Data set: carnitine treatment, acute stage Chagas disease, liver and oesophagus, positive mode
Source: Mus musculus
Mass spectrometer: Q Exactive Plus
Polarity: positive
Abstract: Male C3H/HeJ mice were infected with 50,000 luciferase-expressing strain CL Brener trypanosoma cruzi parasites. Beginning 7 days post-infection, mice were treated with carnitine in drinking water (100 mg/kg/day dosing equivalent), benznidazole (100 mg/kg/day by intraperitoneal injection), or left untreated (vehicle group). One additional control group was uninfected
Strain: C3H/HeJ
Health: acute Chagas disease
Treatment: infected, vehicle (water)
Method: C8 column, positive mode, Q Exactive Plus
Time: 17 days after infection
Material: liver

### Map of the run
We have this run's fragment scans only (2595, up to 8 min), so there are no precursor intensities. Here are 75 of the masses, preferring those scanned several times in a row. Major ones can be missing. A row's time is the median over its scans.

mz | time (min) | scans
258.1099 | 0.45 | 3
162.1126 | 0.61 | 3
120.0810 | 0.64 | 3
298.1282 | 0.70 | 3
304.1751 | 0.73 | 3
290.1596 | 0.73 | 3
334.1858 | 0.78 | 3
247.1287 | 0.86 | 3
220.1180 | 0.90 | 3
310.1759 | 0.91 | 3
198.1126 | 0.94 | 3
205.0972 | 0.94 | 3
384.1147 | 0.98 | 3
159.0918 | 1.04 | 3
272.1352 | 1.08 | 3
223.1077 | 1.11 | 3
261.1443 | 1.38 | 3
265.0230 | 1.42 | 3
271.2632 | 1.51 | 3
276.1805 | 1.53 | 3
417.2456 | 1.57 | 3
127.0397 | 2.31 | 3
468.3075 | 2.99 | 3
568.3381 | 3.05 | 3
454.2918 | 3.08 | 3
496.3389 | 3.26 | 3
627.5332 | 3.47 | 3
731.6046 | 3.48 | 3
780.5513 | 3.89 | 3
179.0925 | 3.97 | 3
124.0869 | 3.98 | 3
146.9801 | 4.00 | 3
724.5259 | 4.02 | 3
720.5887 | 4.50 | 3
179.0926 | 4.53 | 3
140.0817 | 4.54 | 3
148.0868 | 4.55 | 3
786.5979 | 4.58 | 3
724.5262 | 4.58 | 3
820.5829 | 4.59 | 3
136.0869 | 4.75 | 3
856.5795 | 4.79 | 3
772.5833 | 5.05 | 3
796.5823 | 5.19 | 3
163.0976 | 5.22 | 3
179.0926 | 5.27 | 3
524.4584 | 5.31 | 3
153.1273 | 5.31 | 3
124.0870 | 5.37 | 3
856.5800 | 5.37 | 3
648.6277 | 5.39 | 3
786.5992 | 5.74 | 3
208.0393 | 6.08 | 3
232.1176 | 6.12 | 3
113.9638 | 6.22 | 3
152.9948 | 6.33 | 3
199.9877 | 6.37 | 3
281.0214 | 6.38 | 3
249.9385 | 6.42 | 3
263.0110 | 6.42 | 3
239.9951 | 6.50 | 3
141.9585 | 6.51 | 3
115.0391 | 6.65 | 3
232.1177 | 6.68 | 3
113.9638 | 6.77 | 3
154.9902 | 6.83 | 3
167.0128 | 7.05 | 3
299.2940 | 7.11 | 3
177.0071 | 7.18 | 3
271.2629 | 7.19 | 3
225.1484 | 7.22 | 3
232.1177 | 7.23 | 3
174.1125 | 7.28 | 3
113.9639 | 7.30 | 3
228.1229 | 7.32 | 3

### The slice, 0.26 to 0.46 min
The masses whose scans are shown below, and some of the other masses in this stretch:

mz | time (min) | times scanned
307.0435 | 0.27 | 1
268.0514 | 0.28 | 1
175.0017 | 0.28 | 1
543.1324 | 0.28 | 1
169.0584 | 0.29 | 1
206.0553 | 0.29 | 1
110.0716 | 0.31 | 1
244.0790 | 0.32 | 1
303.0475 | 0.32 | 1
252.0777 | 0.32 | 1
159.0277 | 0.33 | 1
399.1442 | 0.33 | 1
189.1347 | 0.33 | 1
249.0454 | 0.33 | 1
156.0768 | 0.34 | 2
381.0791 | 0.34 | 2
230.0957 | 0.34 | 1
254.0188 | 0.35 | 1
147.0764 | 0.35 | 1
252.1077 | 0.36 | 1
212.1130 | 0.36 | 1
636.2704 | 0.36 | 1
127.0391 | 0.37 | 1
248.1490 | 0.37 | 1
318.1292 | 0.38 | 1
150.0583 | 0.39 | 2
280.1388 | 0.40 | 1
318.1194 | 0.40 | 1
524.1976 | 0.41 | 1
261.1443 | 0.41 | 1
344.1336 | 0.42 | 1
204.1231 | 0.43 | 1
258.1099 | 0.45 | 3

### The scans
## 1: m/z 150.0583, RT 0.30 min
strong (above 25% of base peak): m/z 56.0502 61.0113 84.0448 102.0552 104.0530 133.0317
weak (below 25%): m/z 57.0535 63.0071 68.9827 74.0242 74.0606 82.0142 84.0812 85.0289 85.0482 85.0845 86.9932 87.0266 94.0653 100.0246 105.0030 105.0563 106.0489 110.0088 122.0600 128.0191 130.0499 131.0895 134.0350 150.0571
Putatively Methionine (C5H11NO2S, [M+H]+): CSCCC(N)C(=O)O. Belongs to Organic acids and derivatives > Carboxylic acids and derivatives.
Peak formulas, by exact mass:
  m/z 56.0502 C3H6N+ (loss of C2H6O2S)
  m/z 61.0113 C2H5S+ (loss of C3H7NO2)
  m/z 74.0242 C2H4NO2+ (loss of C3H8S)
  m/z 74.0606 C3H8NO+ (loss of C2H4OS)
  m/z 84.0448 C4H6NO+
  m/z 85.0289 C4H5O2+
  m/z 87.0266 C4H7S+ (loss of CH5NO2)
  m/z 102.0552 C4H8NO2+ (loss of CH4S)
  m/z 104.0530 C4H10NS+ (loss of CH2O2)
  m/z 133.0317 C5H9O2S+ (loss of NH3)
  m/z 150.0571 C5H12NO2S+ (precursor)

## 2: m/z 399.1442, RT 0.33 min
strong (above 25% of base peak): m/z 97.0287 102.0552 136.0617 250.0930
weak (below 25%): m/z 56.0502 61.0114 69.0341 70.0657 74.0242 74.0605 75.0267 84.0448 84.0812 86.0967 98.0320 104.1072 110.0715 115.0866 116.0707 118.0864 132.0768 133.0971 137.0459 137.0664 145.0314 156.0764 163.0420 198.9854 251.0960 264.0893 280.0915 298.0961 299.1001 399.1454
S-adenosyl-L-methionine, C15H23N6O5S, [M]+, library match (level 2). SMILES n1cnc2c(ncn2C2OC(C[S+](C)CCC(N)C(=O)O)C(O)C2O)c1N A positional isomer or stereoisomer could give the same spectrum.
Peak formulas, by exact mass:
  m/z 56.0502 C3H6N+
  m/z 61.0114 C2H5S+
  m/z 69.0341 C4H5O+
  m/z 74.0242 C2H4NO2+
  m/z 74.0605 C3H8NO+
  m/z 75.0267 C3H7S+
  m/z 84.0448 C4H6NO+
  m/z 97.0287 C5H5O2+
  m/z 102.0552 C4H8NO2+ (piece *CCC(N)C(=O)O)
  m/z 145.0314 C6H9O2S+
  m/z 250.0930 C10H12N5O3+ (piece *CC1OC(n2cnc3c(N)ncnc32)C(O)C1O)
  m/z 298.0961 C11H16N5O3S+
  m/z 399.1454 C15H23N6O5S+ (precursor)

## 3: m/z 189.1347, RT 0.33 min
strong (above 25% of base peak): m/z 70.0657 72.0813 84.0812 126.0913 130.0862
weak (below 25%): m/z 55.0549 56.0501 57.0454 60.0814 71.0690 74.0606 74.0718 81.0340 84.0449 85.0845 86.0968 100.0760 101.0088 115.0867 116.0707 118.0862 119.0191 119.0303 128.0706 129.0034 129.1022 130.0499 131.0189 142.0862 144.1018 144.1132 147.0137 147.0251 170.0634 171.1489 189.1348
Ion formula C7H17N4O2+; adduct and structure open.
Peak formulas, by exact mass:
  m/z 60.0814 C3H10N+
  m/z 70.0657 C4H8N+
  m/z 72.0813 C4H10N+
  m/z 74.0606 C3H8NO+
  m/z 84.0449 C4H6NO+
  m/z 84.0812 C5H10N+
  m/z 86.0968 C5H12N+
  m/z 100.0760 C5H10NO+ (loss of C2H7N3O)
  m/z 116.0707 C5H10NO2+ (loss of C2H7N3)
  m/z 118.0862 C5H12NO2+ (loss of C2H5N3)
  m/z 129.1022 C6H13N2O+ (loss of CH4N2O)
  m/z 130.0862 C6H12NO2+ (loss of CH5N3)
  m/z 144.1132 C6H14N3O+ (loss of CH3NO)
  m/z 189.1348 C7H17N4O2+ (precursor)

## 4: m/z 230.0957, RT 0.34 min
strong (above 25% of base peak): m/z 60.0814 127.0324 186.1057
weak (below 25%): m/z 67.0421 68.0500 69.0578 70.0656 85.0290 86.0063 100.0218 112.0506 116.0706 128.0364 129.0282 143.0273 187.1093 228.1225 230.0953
Neutral formula C9H15N3O2S ([M+H]+); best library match Ergothioneine, SMILES C[N+](C)(C)C(Cc1c[nH]c(=S)[nH]1)C(=O)[O-]. Class: Carboxylic acids and derivatives.
Peak formulas, by exact mass:
  m/z 60.0814 C3H10N+ protonated trimethylamine
  m/z 68.0500 C4H6N+
  m/z 86.0063 C3H4NS+
  m/z 100.0218 C4H6NS+
  m/z 127.0324 C5H7N2S+
  m/z 143.0273 C5H7N2OS+ (loss of C4H9NO)
  m/z 186.1057 C8H16N3S+ (loss of CO2)
  m/z 230.0953 C9H16N3O2S+ (precursor)

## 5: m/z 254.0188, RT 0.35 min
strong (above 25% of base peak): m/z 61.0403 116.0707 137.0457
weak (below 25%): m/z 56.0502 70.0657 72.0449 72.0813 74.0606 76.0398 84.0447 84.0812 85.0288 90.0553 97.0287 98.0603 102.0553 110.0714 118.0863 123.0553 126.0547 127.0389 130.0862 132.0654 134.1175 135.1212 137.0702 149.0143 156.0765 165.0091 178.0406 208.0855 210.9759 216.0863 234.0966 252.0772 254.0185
By mass alone: 102.0553 C4H8NO2+, 90.0553 C3H8NO2+, 72.0449 C3H6NO+.

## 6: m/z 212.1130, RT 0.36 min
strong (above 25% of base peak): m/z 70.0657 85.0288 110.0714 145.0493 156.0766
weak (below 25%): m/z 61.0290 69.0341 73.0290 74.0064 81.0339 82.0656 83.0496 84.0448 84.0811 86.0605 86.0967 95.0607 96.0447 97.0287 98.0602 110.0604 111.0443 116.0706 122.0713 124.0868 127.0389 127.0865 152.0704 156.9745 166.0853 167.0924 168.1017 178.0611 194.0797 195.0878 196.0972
Best ion formula, uncertain: C7H18NO6+. This ion alone may not settle the call.
Peak formulas, by exact mass:
  m/z 61.0290 C2H5O2+
  m/z 69.0341 C4H5O+
  m/z 73.0290 C3H5O2+
  m/z 81.0339 C5H5O+
  m/z 83.0496 C5H7O+
  m/z 85.0288 C4H5O2+
  m/z 97.0287 C5H5O2+
  m/z 111.0443 C6H7O2+
  m/z 127.0389 C6H7O3+
  m/z 145.0493 C6H9O4+
  m/z 167.0924 C6H15O5+ (loss of CH3NO)

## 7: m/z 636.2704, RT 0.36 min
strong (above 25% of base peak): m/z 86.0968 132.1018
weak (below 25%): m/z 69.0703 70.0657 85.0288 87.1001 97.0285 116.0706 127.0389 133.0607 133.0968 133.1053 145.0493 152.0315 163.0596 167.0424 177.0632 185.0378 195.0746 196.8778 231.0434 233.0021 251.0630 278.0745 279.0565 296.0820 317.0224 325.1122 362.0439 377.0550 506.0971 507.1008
By mass alone: 86.0968 C5H12N+, 85.0288 C4H5O2+. Possible markers: 86.0968 (leucine or isoleucine immonium).

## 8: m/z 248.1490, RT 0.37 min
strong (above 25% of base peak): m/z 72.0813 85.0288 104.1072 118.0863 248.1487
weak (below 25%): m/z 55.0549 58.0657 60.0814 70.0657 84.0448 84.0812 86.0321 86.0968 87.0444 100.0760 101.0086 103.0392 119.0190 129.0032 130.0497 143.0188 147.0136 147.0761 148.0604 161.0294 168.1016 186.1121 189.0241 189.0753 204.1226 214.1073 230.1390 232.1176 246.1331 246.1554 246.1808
Fragments are those of a acylcarnitine. Mass fits CAR 4:0;O, C11H21NO5, as [M+H]+.
Peak formulas, by exact mass:
  m/z 55.0549 C4H7+
  m/z 58.0657 C3H8N+
  m/z 60.0814 C3H10N+
  m/z 70.0657 C4H8N+
  m/z 72.0813 C4H10N+
  m/z 84.0448 C4H6NO+
  m/z 84.0812 C5H10N+
  m/z 85.0288 C4H5O2+
  m/z 86.0968 C5H12N+
  m/z 100.0760 C5H10NO+
  m/z 103.0392 C4H7O3+
  m/z 104.1072 C5H14NO+
  m/z 118.0863 C5H12NO2+
  m/z 130.0497 C5H8NO3+
  m/z 148.0604 C5H10NO4+
  m/z 168.1016 C9H14NO2+
  m/z 186.1121 C9H16NO3+ (loss of C2H6O2)
  m/z 189.0753 C8H13O5+ (loss of C3H9N)
  m/z 214.1073 C10H16NO4+
  m/z 232.1176 C10H18NO5+ (loss of CH4)
  m/z 248.1487 C11H22NO5+ (precursor)

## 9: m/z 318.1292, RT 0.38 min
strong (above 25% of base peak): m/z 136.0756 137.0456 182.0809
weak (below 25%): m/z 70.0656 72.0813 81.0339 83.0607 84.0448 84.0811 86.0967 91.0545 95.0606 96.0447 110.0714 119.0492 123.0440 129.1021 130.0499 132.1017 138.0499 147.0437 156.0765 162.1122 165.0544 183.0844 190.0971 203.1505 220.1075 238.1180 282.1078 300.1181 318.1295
Best ion formula, uncertain: C12H20N3O7+. The call may need more than this one scan.
Peak formulas, by exact mass:
  m/z 70.0656 C4H8N+
  m/z 81.0339 C5H5O+
  m/z 84.0448 C4H6NO+
  m/z 84.0811 C5H10N+
  m/z 86.0967 C5H12N+
  m/z 91.0545 C7H7+
  m/z 95.0606 C5H7N2+
  m/z 110.0714 C5H8N3+
  m/z 119.0492 C8H7O+
  m/z 123.0440 C7H7O2+
  m/z 136.0756 C8H10NO+
  m/z 137.0456 C4H9O5+
  m/z 156.0765 C6H10N3O2+
  m/z 162.1122 C7H16NO3+
  m/z 165.0544 C9H9O3+
  m/z 182.0809 C9H12NO3+
  m/z 190.0971 C10H12N3O+
  m/z 238.1180 C11H16N3O3+ (loss of CH4O4)
  m/z 282.1078 C12H16N3O5+ (loss of 2 H2O)
  m/z 318.1295 C12H20N3O7+ (precursor)
Candidates for C12H19N3O7 [M+H]+, with the chance of each:
  N-(1-Deoxy-1-fructosyl)histidine, O=C(O)C(Cc1c[nH]cn1)NCC1(O)OC(CO)C(O)C1O, p=12%
  <small>D</small>-Fructose-<small>L</small>-histidine, O=C(O)C(Cc1cnc[nH]1)NCC(=O)C(O)C(O)C(O)CO, p=11%
  something else, p=77%

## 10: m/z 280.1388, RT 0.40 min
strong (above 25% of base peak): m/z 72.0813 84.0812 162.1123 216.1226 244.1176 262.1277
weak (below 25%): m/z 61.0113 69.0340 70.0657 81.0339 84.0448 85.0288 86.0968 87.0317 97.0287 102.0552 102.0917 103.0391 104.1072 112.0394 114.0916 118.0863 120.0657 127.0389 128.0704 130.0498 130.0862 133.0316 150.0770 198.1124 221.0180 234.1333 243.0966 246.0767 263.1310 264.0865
Likely formula C11H21NO7 ([M+H]+, ion C11H22NO7+). Class: Carboxylic acids and derivatives.
Peak formulas, by exact mass:
  m/z 69.0340 C4H5O+
  m/z 70.0657 C4H8N+
  m/z 72.0813 C4H10N+
  m/z 81.0339 C5H5O+
  m/z 84.0448 C4H6NO+
  m/z 84.0812 C5H10N+
  m/z 85.0288 C4H5O2+
  m/z 86.0968 C5H12N+
  m/z 97.0287 C5H5O2+
  m/z 102.0552 C4H8NO2+
  m/z 102.0917 C5H12NO+
  m/z 103.0391 C4H7O3+
  m/z 104.1072 C5H14NO+
  m/z 112.0394 C5H6NO2+
  m/z 114.0916 C6H12NO+
  m/z 118.0863 C5H12NO2+
  m/z 120.0657 C4H10NO3+
  m/z 127.0389 C6H7O3+
  m/z 128.0704 C6H10NO2+
  m/z 130.0498 C5H8NO3+
  m/z 130.0862 C6H12NO2+
  m/z 150.0770 C5H12NO4+
  m/z 162.1123 C7H16NO3+
  m/z 198.1124 C10H16NO3+
  m/z 216.1226 C10H18NO4+ (loss of CH2O2 + H2O)
  m/z 234.1333 C10H20NO5+ (loss of CH2O2)
  m/z 244.1176 C11H18NO5+ (loss of 2 H2O)
  m/z 262.1277 C11H20NO6+ (loss of H2O)
Candidates for C11H21NO7 [M+H]+, with the chance of each:
  N-(1-Deoxy-1-fructosyl)valine, CC(C)C(NCC1(O)OC(CO)C(O)C1O)C(=O)O, p=8%
  N-(1-deoxy-fructopyranos-1-yl)-valine betaine, CC(C)C(NCC1(O)OCC(O)C(O)C1O)C(=O)O, p=6%
  something else, p=86%

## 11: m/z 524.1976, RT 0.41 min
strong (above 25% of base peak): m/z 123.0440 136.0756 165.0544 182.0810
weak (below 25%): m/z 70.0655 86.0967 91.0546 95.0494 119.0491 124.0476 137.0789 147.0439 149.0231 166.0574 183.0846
By mass alone: 95.0494 C6H7O+, 91.0546 C7H7+.

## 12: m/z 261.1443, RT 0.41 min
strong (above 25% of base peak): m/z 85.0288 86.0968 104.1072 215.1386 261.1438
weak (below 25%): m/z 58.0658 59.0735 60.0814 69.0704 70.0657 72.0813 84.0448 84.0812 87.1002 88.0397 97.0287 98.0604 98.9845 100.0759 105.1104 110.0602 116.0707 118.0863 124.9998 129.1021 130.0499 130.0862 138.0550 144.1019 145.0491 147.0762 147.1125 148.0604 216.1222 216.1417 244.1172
Ion formula C11H21N2O5+; adduct and structure open. Class: Carboxylic acids and derivatives.
Peak formulas, by exact mass:
  m/z 58.0658 C3H8N+
  m/z 60.0814 C3H10N+
  m/z 69.0704 C5H9+
  m/z 70.0657 C4H8N+
  m/z 72.0813 C4H10N+
  m/z 84.0448 C4H6NO+
  m/z 84.0812 C5H10N+
  m/z 85.0288 C4H5O2+
  m/z 86.0968 C5H12N+
  m/z 88.0397 C3H6NO2+
  m/z 97.0287 C5H5O2+
  m/z 98.0604 C5H8NO+
  m/z 100.0759 C5H10NO+
  m/z 104.1072 C5H14NO+
  m/z 116.0707 C5H10NO2+
  m/z 118.0863 C5H12NO2+
  m/z 129.1021 C6H13N2O+
  m/z 130.0499 C5H8NO3+
  m/z 130.0862 C6H12NO2+
  m/z 138.0550 C7H8NO2+
  m/z 144.1019 C7H14NO2+
  m/z 145.0491 C6H9O4+
  m/z 147.0762 C5H11N2O3+
  m/z 147.1125 C6H15N2O2+
  m/z 148.0604 C5H10NO4+
  m/z 215.1386 C10H19N2O3+ (loss of CH2O2)
  m/z 244.1172 C11H18NO5+ (loss of NH3)
  m/z 261.1438 C11H21N2O5+ (precursor)
Candidates for C11H20N2O5 [M+H]+, with the chance of each:
  gamma-Glu-Ile, CCC(C)C(NC(=O)CCC(N)C(=O)O)C(=O)O, p=11%
  gamma-Glutamylleucine, CC(C)CC(NC(=O)CCC(N)C(=O)O)C(=O)O, p=5%
  something else, p=84%

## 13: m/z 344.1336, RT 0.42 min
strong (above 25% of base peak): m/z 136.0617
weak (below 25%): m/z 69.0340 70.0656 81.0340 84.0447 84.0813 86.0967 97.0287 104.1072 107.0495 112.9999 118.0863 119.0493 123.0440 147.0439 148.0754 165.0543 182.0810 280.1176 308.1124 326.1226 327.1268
Best ion formula, uncertain: C15H22NO8+. The call may need more than this one scan.
Peak formulas, by exact mass:
  m/z 81.0340 C5H5O+
  m/z 123.0440 C7H7O2+
  m/z 165.0543 C9H9O3+
  m/z 280.1176 C14H18NO5+ (loss of CH2O2 + H2O)
  m/z 308.1124 C15H18NO6+ (loss of 2 H2O)
  m/z 326.1226 C15H20NO7+ (loss of H2O)

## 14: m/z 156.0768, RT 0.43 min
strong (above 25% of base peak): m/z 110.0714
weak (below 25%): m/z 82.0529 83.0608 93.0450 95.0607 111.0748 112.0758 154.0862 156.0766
Putatively histidine (C6H9N3O2, [M+H]+): NC(Cc1cnc[nH]1)C(=O)O Isomers are not excluded. Class: Carboxylic acids and derivatives.
Peak formulas, by exact mass:
  m/z 83.0608 C4H7N2+ (piece *Cc1cnc[nH]1)
  m/z 93.0450 C5H5N2+ (loss of CH5NO2)
  m/z 95.0607 C5H7N2+ (loss of CH3NO2)
  m/z 110.0714 C5H8N3+ histidine immonium
  m/z 156.0766 C6H10N3O2+ (precursor)

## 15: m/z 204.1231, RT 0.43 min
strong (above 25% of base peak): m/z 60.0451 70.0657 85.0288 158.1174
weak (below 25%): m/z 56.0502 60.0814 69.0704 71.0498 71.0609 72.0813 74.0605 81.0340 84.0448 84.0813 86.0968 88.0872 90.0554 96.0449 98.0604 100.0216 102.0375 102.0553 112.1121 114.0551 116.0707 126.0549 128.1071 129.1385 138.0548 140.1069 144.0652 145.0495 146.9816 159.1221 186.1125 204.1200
Ion formula C9H18NO4+; adduct and structure open.
Peak formulas, by exact mass:
  m/z 56.0502 C3H6N+
  m/z 60.0451 C2H6NO+
  m/z 60.0814 C3H10N+
  m/z 69.0704 C5H9+
  m/z 70.0657 C4H8N+
  m/z 71.0498 C4H7O+
  m/z 72.0813 C4H10N+
  m/z 74.0605 C3H8NO+
  m/z 84.0448 C4H6NO+
  m/z 84.0813 C5H10N+
  m/z 85.0288 C4H5O2+
  m/z 86.0968 C5H12N+
  m/z 98.0604 C5H8NO+
  m/z 102.0553 C4H8NO2+
  m/z 112.1121 C7H14N+ (loss of C2H4O4)
  m/z 116.0707 C5H10NO2+ (loss of C4H8O2)
  m/z 126.0549 C6H8NO2+
  m/z 128.1071 C7H14NO+ (loss of C2H4O3)
  m/z 138.0548 C7H8NO2+
  m/z 140.1069 C8H14NO+ (loss of CH2O2 + H2O)
  m/z 144.0652 C6H10NO3+ (loss of C3H8O)
  m/z 145.0495 C6H9O4+ (loss of C3H9N)
  m/z 158.1174 C8H16NO2+ (loss of CH2O2)

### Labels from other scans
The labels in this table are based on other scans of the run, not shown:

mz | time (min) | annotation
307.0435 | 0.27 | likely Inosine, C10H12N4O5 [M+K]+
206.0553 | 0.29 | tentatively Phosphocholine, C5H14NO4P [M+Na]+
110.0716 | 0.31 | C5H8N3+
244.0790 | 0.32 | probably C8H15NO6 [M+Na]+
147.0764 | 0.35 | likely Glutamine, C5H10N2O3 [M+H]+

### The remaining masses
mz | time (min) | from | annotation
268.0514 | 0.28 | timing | probably [M+K]+ of the molecule that gives 230.0957 (putatively Ergothioneine)
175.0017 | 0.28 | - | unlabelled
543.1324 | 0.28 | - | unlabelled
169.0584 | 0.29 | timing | probably [M+Na]+ of the molecule that gives 147.0764 (likely Glutamine)
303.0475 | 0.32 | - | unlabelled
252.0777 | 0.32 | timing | probably [M+Na]+ of the molecule that gives 230.0957 (putatively Ergothioneine)
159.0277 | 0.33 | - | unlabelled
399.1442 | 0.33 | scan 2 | putatively S-adenosyl-L-methionine, C15H23N6O5S [M]+
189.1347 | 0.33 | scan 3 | C7H17N4O2+
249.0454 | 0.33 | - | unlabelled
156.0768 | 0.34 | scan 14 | putatively histidine, C6H9N3O2 [M+H]+
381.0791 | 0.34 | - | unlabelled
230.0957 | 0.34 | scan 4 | putatively Ergothioneine, C9H15N3O2S [M+H]+
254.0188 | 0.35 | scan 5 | unlabelled
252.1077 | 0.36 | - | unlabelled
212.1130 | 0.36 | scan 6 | tentatively C7H18NO6+
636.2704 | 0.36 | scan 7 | unlabelled
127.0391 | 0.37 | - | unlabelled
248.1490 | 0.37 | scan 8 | CAR 4:0;O, C11H21NO5 [M+H]+
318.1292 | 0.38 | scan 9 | tentatively C12H20N3O7+
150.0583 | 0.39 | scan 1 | putatively Methionine, C5H11NO2S [M+H]+
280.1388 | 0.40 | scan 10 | probably C11H21NO7 [M+H]+
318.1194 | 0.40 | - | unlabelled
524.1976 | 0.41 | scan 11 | unlabelled
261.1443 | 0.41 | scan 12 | C11H21N2O5+
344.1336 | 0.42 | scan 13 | tentatively C15H22NO8+
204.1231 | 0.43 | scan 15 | C9H18NO4+
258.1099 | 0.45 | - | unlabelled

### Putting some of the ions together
- At 0.34 min, 3 masses probably come from one molecule, putatively Ergothioneine (C9H15N3O2S): 230.0957 [M+H]+, 252.0777 [M+Na]+ and 268.0514 [M+K]+.
- At 0.35 min, 2 masses probably come from one molecule, likely Glutamine (C5H10N2O3): 147.0764 [M+H]+ and 169.0584 [M+Na]+.